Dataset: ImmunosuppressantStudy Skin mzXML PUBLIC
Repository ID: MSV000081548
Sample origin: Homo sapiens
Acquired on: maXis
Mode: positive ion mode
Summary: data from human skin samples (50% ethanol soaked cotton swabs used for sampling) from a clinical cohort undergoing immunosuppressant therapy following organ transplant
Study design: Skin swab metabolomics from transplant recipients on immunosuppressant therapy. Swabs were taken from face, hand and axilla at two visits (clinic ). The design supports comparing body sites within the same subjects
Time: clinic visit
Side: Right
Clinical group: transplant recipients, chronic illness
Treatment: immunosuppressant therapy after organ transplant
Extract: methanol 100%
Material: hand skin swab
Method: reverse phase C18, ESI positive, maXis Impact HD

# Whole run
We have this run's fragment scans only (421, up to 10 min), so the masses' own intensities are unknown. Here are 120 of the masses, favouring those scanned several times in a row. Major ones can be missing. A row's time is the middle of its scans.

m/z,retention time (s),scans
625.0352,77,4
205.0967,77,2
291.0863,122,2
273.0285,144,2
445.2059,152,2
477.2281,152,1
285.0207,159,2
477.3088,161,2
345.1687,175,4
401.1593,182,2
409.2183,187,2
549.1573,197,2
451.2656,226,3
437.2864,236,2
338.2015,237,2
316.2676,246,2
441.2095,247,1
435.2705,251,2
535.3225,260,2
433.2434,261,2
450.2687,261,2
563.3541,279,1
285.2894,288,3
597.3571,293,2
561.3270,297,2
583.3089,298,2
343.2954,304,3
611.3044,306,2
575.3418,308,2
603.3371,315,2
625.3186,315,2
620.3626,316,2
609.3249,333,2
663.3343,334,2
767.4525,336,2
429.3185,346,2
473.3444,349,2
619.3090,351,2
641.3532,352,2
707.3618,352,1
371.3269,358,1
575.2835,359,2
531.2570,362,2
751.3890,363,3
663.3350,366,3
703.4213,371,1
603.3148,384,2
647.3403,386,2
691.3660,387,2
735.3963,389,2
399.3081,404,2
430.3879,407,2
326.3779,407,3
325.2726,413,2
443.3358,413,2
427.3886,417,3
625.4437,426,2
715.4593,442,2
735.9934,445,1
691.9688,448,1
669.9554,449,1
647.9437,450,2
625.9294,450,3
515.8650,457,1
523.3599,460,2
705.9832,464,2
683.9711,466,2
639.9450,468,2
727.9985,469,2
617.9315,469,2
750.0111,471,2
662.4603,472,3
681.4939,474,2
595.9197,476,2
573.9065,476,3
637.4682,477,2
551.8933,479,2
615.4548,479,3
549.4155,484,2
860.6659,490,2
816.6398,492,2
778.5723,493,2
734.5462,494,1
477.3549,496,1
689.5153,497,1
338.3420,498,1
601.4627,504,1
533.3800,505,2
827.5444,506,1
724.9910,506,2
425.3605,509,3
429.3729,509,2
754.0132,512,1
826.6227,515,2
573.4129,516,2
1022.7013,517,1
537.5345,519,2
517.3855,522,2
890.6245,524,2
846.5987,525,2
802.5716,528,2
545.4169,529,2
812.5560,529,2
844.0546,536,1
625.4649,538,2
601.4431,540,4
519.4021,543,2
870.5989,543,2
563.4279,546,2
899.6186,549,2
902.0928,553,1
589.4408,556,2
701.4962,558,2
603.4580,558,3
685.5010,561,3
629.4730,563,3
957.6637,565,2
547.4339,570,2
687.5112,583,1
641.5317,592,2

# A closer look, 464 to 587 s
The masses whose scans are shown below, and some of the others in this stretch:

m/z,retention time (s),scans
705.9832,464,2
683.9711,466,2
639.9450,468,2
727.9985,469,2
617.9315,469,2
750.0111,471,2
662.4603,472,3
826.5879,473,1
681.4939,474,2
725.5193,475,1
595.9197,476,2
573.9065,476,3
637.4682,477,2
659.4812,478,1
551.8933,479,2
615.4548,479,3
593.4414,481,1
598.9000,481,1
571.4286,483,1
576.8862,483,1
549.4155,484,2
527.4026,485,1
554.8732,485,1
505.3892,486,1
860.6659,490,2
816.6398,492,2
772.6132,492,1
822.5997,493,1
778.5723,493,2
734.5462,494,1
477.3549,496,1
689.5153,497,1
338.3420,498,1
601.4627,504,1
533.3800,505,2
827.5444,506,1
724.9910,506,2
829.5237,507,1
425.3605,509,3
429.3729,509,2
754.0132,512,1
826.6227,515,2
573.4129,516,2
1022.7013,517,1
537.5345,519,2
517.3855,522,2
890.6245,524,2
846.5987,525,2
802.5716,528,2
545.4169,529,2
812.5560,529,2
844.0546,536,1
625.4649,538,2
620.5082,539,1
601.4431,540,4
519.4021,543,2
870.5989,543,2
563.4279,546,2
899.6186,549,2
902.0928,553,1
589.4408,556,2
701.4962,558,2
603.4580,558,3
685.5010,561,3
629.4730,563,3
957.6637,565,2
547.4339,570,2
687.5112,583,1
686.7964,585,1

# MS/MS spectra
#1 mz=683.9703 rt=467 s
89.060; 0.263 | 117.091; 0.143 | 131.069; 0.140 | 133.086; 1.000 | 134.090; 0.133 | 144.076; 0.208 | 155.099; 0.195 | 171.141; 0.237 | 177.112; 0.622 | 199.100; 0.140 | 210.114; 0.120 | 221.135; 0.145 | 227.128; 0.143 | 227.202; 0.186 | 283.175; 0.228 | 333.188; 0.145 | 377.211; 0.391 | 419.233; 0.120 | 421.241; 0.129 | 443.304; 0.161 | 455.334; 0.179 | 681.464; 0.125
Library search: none. No formula scored well. Small ions: 144.076 C5H10N3O2+, 117.091 C6H13O2+, 89.060 C4H9O2+. Commonly read as 89.060 (polyethylene glycol unit), though other structures fit.

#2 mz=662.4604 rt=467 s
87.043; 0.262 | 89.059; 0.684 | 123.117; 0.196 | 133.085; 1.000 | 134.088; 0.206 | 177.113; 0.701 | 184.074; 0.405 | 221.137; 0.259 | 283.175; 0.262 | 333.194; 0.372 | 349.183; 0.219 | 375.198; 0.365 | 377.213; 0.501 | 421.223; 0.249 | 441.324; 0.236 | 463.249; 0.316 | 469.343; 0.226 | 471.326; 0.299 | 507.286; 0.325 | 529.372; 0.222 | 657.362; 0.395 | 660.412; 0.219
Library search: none. No formula scored well. Small ions: 123.117 C9H15+, 89.059 C4H9O2+, 87.043 C4H7O2+. Commonly read as 89.059 (polyethylene glycol unit), though other structures fit.

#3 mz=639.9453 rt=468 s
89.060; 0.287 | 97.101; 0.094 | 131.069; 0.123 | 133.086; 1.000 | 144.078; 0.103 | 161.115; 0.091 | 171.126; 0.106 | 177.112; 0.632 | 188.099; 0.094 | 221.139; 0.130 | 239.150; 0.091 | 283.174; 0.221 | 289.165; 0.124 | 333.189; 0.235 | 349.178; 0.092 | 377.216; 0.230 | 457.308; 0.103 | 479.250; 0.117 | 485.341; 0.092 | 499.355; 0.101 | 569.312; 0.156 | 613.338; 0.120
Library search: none. No formula scored well. Small ions: 97.101 C7H13+, 89.060 C4H9O2+. Commonly read as 89.060 (polyethylene glycol unit), though other structures fit.

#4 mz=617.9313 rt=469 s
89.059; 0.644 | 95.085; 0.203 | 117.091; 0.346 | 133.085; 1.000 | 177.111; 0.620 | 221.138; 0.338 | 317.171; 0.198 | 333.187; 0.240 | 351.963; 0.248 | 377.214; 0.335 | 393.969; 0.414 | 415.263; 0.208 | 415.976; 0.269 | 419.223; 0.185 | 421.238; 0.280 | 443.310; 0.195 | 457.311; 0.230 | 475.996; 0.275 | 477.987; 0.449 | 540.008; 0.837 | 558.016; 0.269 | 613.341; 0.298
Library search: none. No formula scored well. Small ions: 117.091 C6H13O2+, 95.085 C7H11+, 89.059 C4H9O2+. Commonly read as 89.059 (polyethylene glycol unit), though other structures fit.

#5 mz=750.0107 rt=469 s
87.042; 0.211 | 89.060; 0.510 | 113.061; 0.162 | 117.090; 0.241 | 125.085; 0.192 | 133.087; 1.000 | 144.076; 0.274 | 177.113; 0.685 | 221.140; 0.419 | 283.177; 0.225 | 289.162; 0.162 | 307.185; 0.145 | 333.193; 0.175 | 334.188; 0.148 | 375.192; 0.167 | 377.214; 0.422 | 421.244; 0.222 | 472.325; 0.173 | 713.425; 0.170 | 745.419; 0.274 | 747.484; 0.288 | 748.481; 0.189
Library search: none. No formula scored well. Small ions: 144.076 C5H10N3O2+, 133.087 C6H13O3+, 113.061 C6H9O2+, 89.060 C4H9O2+. Commonly read as 133.087 (polyethylene glycol unit), 89.060 (polyethylene glycol unit), though other structures fit.

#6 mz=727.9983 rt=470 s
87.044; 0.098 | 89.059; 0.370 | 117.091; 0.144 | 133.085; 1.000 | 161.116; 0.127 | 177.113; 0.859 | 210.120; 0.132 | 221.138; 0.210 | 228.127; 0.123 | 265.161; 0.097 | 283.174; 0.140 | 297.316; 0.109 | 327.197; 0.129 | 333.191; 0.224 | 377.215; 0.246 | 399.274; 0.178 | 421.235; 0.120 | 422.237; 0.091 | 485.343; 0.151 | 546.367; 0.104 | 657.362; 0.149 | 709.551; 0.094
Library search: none. No formula scored well. Small ions: 89.059 C4H9O2+, 87.044 C4H7O2+. Commonly read as 89.059 (polyethylene glycol unit), though other structures fit.

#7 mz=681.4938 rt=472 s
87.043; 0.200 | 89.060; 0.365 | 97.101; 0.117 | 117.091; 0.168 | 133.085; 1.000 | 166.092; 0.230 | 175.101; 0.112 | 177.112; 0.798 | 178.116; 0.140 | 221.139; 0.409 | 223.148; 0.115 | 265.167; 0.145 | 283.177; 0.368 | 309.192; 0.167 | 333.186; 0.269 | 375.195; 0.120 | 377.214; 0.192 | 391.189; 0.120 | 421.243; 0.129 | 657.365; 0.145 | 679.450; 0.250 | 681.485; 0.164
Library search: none. No formula scored well. Small ions: 97.101 C7H13+, 89.060 C4H9O2+, 87.043 C4H7O2+. Commonly read as 89.060 (polyethylene glycol unit), though other structures fit.

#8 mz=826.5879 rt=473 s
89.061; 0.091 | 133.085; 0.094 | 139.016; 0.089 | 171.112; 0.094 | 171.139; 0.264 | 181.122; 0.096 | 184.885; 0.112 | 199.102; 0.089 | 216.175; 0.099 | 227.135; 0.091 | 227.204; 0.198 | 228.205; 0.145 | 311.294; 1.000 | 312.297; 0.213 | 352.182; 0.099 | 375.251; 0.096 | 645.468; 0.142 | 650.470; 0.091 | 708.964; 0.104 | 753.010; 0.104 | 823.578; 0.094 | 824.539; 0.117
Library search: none. No formula scored well. Small ions: 171.139 C10H19O2+, 89.061 C4H9O2+.

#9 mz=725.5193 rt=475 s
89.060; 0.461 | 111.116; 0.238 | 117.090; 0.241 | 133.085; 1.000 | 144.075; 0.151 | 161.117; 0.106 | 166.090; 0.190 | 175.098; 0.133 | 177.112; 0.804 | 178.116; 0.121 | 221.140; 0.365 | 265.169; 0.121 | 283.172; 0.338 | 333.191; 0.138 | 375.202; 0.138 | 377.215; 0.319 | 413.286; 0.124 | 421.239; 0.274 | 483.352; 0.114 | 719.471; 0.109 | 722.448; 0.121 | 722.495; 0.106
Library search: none. No formula scored well. Small ions: 111.116 C8H15+, 89.060 C4H9O2+. Commonly read as 89.060 (polyethylene glycol unit), though other structures fit.

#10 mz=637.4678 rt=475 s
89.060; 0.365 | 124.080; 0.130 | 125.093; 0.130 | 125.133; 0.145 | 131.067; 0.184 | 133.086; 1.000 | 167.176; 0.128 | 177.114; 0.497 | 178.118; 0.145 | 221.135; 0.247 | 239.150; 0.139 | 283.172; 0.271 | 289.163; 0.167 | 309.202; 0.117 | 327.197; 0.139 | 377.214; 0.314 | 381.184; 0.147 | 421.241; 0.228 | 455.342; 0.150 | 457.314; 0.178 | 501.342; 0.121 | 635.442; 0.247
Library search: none. No formula scored well. Small ions: 125.133 C9H17+, 89.060 C4H9O2+. Commonly read as 89.060 (polyethylene glycol unit), though other structures fit.

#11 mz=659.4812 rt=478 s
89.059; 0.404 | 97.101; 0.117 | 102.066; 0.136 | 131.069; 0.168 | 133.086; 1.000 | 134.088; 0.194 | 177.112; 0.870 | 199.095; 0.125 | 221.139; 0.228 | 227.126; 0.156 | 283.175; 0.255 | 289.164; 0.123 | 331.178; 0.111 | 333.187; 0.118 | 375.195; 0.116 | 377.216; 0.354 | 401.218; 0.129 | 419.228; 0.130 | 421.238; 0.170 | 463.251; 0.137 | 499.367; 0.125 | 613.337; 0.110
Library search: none. No formula scored well. Small ions: 97.101 C7H13+, 89.059 C4H9O2+. Commonly read as 89.059 (polyethylene glycol unit), though other structures fit.

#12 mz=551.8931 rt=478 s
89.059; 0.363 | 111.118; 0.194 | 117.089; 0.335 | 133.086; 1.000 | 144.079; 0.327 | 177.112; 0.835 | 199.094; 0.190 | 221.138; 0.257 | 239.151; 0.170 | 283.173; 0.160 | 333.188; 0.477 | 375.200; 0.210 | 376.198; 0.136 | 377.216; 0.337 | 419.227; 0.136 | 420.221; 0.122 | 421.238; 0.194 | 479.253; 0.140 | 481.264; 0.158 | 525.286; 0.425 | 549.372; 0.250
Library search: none. No formula scored well. Small ions: 111.118 C8H15+, 89.059 C4H9O2+. Commonly read as 89.059 (polyethylene glycol unit), though other structures fit.

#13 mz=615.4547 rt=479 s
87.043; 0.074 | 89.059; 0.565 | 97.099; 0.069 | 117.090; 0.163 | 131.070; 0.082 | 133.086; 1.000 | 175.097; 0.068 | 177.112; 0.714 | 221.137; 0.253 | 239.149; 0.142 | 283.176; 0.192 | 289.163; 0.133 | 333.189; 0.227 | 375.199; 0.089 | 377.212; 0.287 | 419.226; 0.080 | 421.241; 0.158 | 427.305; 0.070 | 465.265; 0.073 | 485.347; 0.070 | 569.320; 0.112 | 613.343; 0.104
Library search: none. No formula scored well. Small ions: 89.059 C4H9O2+, 87.043 C4H7O2+. Commonly read as 89.059 (polyethylene glycol unit), though other structures fit.

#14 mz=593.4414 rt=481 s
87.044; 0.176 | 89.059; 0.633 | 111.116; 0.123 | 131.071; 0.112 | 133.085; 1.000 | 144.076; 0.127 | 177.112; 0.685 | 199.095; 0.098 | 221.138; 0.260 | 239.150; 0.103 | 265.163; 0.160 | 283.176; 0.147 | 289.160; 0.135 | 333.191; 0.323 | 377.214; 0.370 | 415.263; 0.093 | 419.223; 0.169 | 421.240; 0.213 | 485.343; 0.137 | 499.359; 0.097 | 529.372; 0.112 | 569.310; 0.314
Ion formula probably C35H61O7+. This scan alone may not settle the call. Estimated probability 0.70.
Peak formulas, by exact mass: 333.191 C16H29O7+ | 289.160 C21H21O+ | 283.176 C12H27O7+ | 265.163 C12H25O6+ | 239.150 C10H23O6+ | 131.071 C6H11O3+ | 111.116 C8H15+ | 87.044 C4H7O2+

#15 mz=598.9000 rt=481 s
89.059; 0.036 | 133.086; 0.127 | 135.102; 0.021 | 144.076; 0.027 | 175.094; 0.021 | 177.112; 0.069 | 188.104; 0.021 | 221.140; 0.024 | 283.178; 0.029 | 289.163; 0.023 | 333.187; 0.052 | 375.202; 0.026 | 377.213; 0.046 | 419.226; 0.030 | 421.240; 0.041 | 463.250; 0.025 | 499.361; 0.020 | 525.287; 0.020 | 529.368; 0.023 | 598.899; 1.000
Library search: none. No formula scored well. Small ions: 144.076 C5H10N3O2+, 135.102 C6H15O3+, 89.059 C4H9O2+. Commonly read as 89.059 (polyethylene glycol unit), though other structures fit.

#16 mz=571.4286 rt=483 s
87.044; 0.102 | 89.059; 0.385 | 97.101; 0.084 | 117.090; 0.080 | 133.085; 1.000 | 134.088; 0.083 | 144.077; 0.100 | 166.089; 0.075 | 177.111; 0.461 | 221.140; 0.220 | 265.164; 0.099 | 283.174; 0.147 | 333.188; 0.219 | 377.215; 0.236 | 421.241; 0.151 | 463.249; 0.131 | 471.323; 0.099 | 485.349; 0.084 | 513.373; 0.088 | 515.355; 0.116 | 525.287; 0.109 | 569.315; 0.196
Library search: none. No formula scored well. Small ions: 97.101 C7H13+, 87.044 C4H7O2+.

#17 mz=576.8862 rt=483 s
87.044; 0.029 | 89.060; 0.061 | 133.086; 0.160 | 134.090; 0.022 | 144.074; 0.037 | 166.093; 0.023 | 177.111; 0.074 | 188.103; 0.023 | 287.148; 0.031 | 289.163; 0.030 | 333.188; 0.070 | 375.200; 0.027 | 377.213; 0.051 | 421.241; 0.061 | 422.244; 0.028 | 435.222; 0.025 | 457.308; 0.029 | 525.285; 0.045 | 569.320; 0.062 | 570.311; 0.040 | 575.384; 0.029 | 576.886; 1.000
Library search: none. No formula scored well. Small ions: 89.060 C4H9O2+, 87.044 C4H7O2+. Commonly read as 89.060 (polyethylene glycol unit), though other structures fit.

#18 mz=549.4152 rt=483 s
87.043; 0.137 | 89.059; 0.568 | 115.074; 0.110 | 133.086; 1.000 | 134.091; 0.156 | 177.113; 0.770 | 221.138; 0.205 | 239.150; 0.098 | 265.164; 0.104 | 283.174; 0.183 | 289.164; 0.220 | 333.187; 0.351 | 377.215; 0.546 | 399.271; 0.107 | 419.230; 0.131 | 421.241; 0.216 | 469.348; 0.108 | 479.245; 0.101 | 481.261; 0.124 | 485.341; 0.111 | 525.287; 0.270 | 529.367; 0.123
Ion formula probably C33H57O6+. This scan alone may not settle the call.

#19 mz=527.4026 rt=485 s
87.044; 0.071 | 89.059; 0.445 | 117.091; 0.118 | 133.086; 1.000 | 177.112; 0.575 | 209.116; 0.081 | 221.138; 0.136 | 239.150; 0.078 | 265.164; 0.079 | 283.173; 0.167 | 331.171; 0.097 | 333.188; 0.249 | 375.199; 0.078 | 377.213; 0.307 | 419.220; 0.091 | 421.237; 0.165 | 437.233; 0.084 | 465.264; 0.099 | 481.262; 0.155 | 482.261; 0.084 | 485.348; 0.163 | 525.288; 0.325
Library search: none. No formula scored well. Small ions: 89.059 C4H9O2+, 87.044 C4H7O2+. Commonly read as 89.059 (polyethylene glycol unit), though other structures fit.

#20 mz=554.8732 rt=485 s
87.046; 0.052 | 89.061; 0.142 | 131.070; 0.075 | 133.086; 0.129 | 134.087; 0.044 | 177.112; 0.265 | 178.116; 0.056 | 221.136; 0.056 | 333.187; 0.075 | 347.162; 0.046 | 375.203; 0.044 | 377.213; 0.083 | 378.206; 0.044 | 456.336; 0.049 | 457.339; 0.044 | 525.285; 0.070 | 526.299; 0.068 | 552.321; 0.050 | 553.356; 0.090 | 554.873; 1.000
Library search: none. No formula scored well. Small ions: 133.086 C6H13O3+, 89.061 C4H9O2+. Commonly read as 133.086 (polyethylene glycol unit), 89.061 (polyethylene glycol unit), though other structures fit.

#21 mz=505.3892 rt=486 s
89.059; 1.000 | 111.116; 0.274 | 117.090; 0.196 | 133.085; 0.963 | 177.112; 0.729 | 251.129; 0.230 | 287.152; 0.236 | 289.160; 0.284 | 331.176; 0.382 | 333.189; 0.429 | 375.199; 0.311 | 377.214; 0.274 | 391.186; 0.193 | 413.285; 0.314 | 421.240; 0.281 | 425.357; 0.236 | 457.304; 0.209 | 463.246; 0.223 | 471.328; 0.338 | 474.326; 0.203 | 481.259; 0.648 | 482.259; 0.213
Ion formula probably C31H53O5+. Some main peaks are unassigned, so the spectrum may be mixed.

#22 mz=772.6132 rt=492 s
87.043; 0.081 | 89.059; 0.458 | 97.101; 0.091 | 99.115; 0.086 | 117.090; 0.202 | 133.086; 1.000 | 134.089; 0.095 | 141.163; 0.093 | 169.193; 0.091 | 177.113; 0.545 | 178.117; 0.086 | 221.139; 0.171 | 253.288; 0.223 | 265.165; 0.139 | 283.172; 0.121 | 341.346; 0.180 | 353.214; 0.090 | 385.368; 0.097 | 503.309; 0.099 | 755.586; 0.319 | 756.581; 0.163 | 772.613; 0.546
C40H86NO12+; most likely C40H82O12 as [M+NH4]+. No structure assigned. Estimated probability 0.89.
Peak formulas, by exact mass: 772.613 C40H86NO12+ precursor | 756.581 C39H82NO12+ (CH4 lost) | 755.586 C40H83O12+ (NH3 lost) | 503.309 C22H47O12+ | 385.368 C24H49O3+ | 265.165 C12H25O6+ | 253.288 C18H37+ | 221.139 C10H21O5+ | 177.113 C8H17O4+ | 141.163 C10H21+ | 133.086 C6H13O3+ | 117.090 C6H13O2+ | 97.101 C7H13+ | 89.059 C4H9O2+
Possible structures for C40H82O12 [M+NH4]+ (probability): 51% CCCCCCCCCCCCCCCCCCOCCOCCOCCOCCOCCOCCOCCOCCOCCOCCOCCO | 49% not listed

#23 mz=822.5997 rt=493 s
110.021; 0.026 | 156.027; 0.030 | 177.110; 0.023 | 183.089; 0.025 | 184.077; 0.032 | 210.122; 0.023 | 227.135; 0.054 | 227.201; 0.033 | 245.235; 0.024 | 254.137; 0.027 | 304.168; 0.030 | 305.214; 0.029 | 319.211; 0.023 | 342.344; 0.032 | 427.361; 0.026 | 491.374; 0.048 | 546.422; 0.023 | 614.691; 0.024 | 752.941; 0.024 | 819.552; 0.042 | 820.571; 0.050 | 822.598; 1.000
Ion formula probably C47H85NO8P+.

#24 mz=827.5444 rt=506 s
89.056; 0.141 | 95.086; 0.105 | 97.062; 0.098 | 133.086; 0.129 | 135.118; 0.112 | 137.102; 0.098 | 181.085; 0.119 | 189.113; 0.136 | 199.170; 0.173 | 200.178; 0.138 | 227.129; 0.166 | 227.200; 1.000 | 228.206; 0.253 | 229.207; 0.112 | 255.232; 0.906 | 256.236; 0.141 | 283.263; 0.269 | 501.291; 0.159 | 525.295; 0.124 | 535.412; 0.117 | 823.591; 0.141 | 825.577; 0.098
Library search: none. No formula scored well. Small ions: 135.118 C10H15+, 133.086 C6H13O3+, 95.086 C7H11+.

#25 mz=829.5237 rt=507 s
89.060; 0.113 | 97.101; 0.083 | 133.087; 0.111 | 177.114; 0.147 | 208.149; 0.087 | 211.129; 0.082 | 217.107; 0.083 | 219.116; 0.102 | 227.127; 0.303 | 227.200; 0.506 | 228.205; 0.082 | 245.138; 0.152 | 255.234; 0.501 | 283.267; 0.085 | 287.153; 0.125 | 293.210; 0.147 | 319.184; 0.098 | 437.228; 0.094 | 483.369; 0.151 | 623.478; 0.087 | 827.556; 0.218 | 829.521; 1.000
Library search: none. No formula scored well. Small ions: 133.087 C6H13O3+, 97.101 C7H13+, 89.060 C4H9O2+. Commonly read as 133.087 (polyethylene glycol unit), 89.060 (polyethylene glycol unit), though other structures fit.

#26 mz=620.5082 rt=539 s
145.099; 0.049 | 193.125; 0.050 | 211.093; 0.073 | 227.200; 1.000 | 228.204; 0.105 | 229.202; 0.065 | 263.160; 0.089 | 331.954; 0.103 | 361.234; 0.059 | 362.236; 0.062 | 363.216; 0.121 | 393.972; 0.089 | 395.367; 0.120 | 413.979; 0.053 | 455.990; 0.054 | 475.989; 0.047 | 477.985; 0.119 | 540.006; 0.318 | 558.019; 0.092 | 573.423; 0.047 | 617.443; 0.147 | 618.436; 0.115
[M+NH4]+ of C34H66O8; a weak lead is CCCCCCCCCCCC(=O)OCCOCCOCCOCCOCCOC(=O)CCCCCCCCCCC or something close to it.

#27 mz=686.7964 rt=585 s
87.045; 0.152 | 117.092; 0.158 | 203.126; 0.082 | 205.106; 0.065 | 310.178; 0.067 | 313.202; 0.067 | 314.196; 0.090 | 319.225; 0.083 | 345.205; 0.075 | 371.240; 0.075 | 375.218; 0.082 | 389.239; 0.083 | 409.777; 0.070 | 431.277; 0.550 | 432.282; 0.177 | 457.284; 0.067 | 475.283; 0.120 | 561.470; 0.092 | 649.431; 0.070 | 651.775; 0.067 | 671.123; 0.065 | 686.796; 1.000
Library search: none. No formula scored well. Small ions: 117.092 C6H13O2+, 87.045 C4H7O2+.

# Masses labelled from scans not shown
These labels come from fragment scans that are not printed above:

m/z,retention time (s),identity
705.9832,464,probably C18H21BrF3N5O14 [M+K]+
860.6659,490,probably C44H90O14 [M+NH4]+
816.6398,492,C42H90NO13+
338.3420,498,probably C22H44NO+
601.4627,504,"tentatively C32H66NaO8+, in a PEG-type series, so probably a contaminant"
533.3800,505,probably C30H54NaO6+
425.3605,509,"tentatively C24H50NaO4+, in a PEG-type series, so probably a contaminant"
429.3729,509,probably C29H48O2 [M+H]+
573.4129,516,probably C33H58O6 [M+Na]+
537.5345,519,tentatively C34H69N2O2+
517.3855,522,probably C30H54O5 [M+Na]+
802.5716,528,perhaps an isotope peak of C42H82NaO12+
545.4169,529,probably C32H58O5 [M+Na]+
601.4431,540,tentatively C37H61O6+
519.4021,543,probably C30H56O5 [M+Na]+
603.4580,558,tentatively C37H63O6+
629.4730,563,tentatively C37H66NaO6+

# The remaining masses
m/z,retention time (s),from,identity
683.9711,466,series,"likely an ethoxylated polymer, in a series with steps of C2H4O"
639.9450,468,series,"likely an ethoxylated polymer, in a series with steps of C2H4O"
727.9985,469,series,"likely an ethoxylated polymer, in a series with steps of C2H4O"
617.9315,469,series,"likely an ethoxylated polymer, in a series with steps of C2H4O"
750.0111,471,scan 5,unlabelled
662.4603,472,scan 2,unlabelled
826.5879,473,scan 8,unlabelled
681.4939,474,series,"likely an ethoxylated polymer, in a series with steps of C2H4O"
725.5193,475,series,"likely an ethoxylated polymer, in a series with steps of C2H4O"
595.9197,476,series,"likely an ethoxylated polymer, in a series with steps of C2H4O"
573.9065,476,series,"likely an ethoxylated polymer, in a series with steps of C2H4O"
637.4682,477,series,"likely an ethoxylated polymer, in a series with steps of C2H4O"
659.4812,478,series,"likely an ethoxylated polymer, in a series with steps of C2H4O"
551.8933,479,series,"likely an ethoxylated polymer, in a series with steps of C2H4O"
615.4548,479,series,"likely an ethoxylated polymer, in a series with steps of C2H4O"
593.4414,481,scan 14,"tentatively C35H61O7+, in a PEG-type series, so probably a contaminant"
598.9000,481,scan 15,unlabelled
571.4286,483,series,"likely an ethoxylated polymer, in a series with steps of C2H4O"
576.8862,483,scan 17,unlabelled
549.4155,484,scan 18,"tentatively C33H57O6+, in a PEG-type series, so probably a contaminant"
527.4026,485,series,"likely an ethoxylated polymer, in a series with steps of C2H4O"
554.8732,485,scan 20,unlabelled
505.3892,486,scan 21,"tentatively C31H53O5+ (the spectrum may be mixed), in a PEG-type series, so probably a contaminant"
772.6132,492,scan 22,probably C40H82O12 [M+NH4]+
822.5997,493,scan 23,tentatively C47H85NO8P+
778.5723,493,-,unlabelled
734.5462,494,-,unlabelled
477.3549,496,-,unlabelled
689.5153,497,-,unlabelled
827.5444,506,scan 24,unlabelled
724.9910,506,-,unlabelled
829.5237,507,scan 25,unlabelled
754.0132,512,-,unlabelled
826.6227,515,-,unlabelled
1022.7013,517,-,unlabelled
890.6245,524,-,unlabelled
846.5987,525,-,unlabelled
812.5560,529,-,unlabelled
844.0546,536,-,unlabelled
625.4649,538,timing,"probably [M+Na]+ of the molecule that gives 620.5082 (C34H66O8), usually a lab contaminant"
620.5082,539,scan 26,"tentatively CCCCCCCCCCCC(=O)OCCOCCOCCOCCOCCOC(=O)CCCCCCCCCCC or an isomer, C34H66O8 [M+NH4]+, usually a lab contaminant"
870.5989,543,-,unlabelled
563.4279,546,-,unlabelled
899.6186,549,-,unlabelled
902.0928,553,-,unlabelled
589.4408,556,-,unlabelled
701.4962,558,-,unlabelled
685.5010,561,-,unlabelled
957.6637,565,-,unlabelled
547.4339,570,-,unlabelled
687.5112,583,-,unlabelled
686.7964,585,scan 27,unlabelled

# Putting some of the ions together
- At 539 s, 2 masses probably come from one molecule, tentatively CCCCCCCCCCCC(=O)OCCOCCOCCOCCOCCOC(=O)CCCCCCCCCCC or an isomer (C34H66O8), usually a lab contaminant: 620.5082 [M+NH4]+ and 625.4649 [M+Na]+.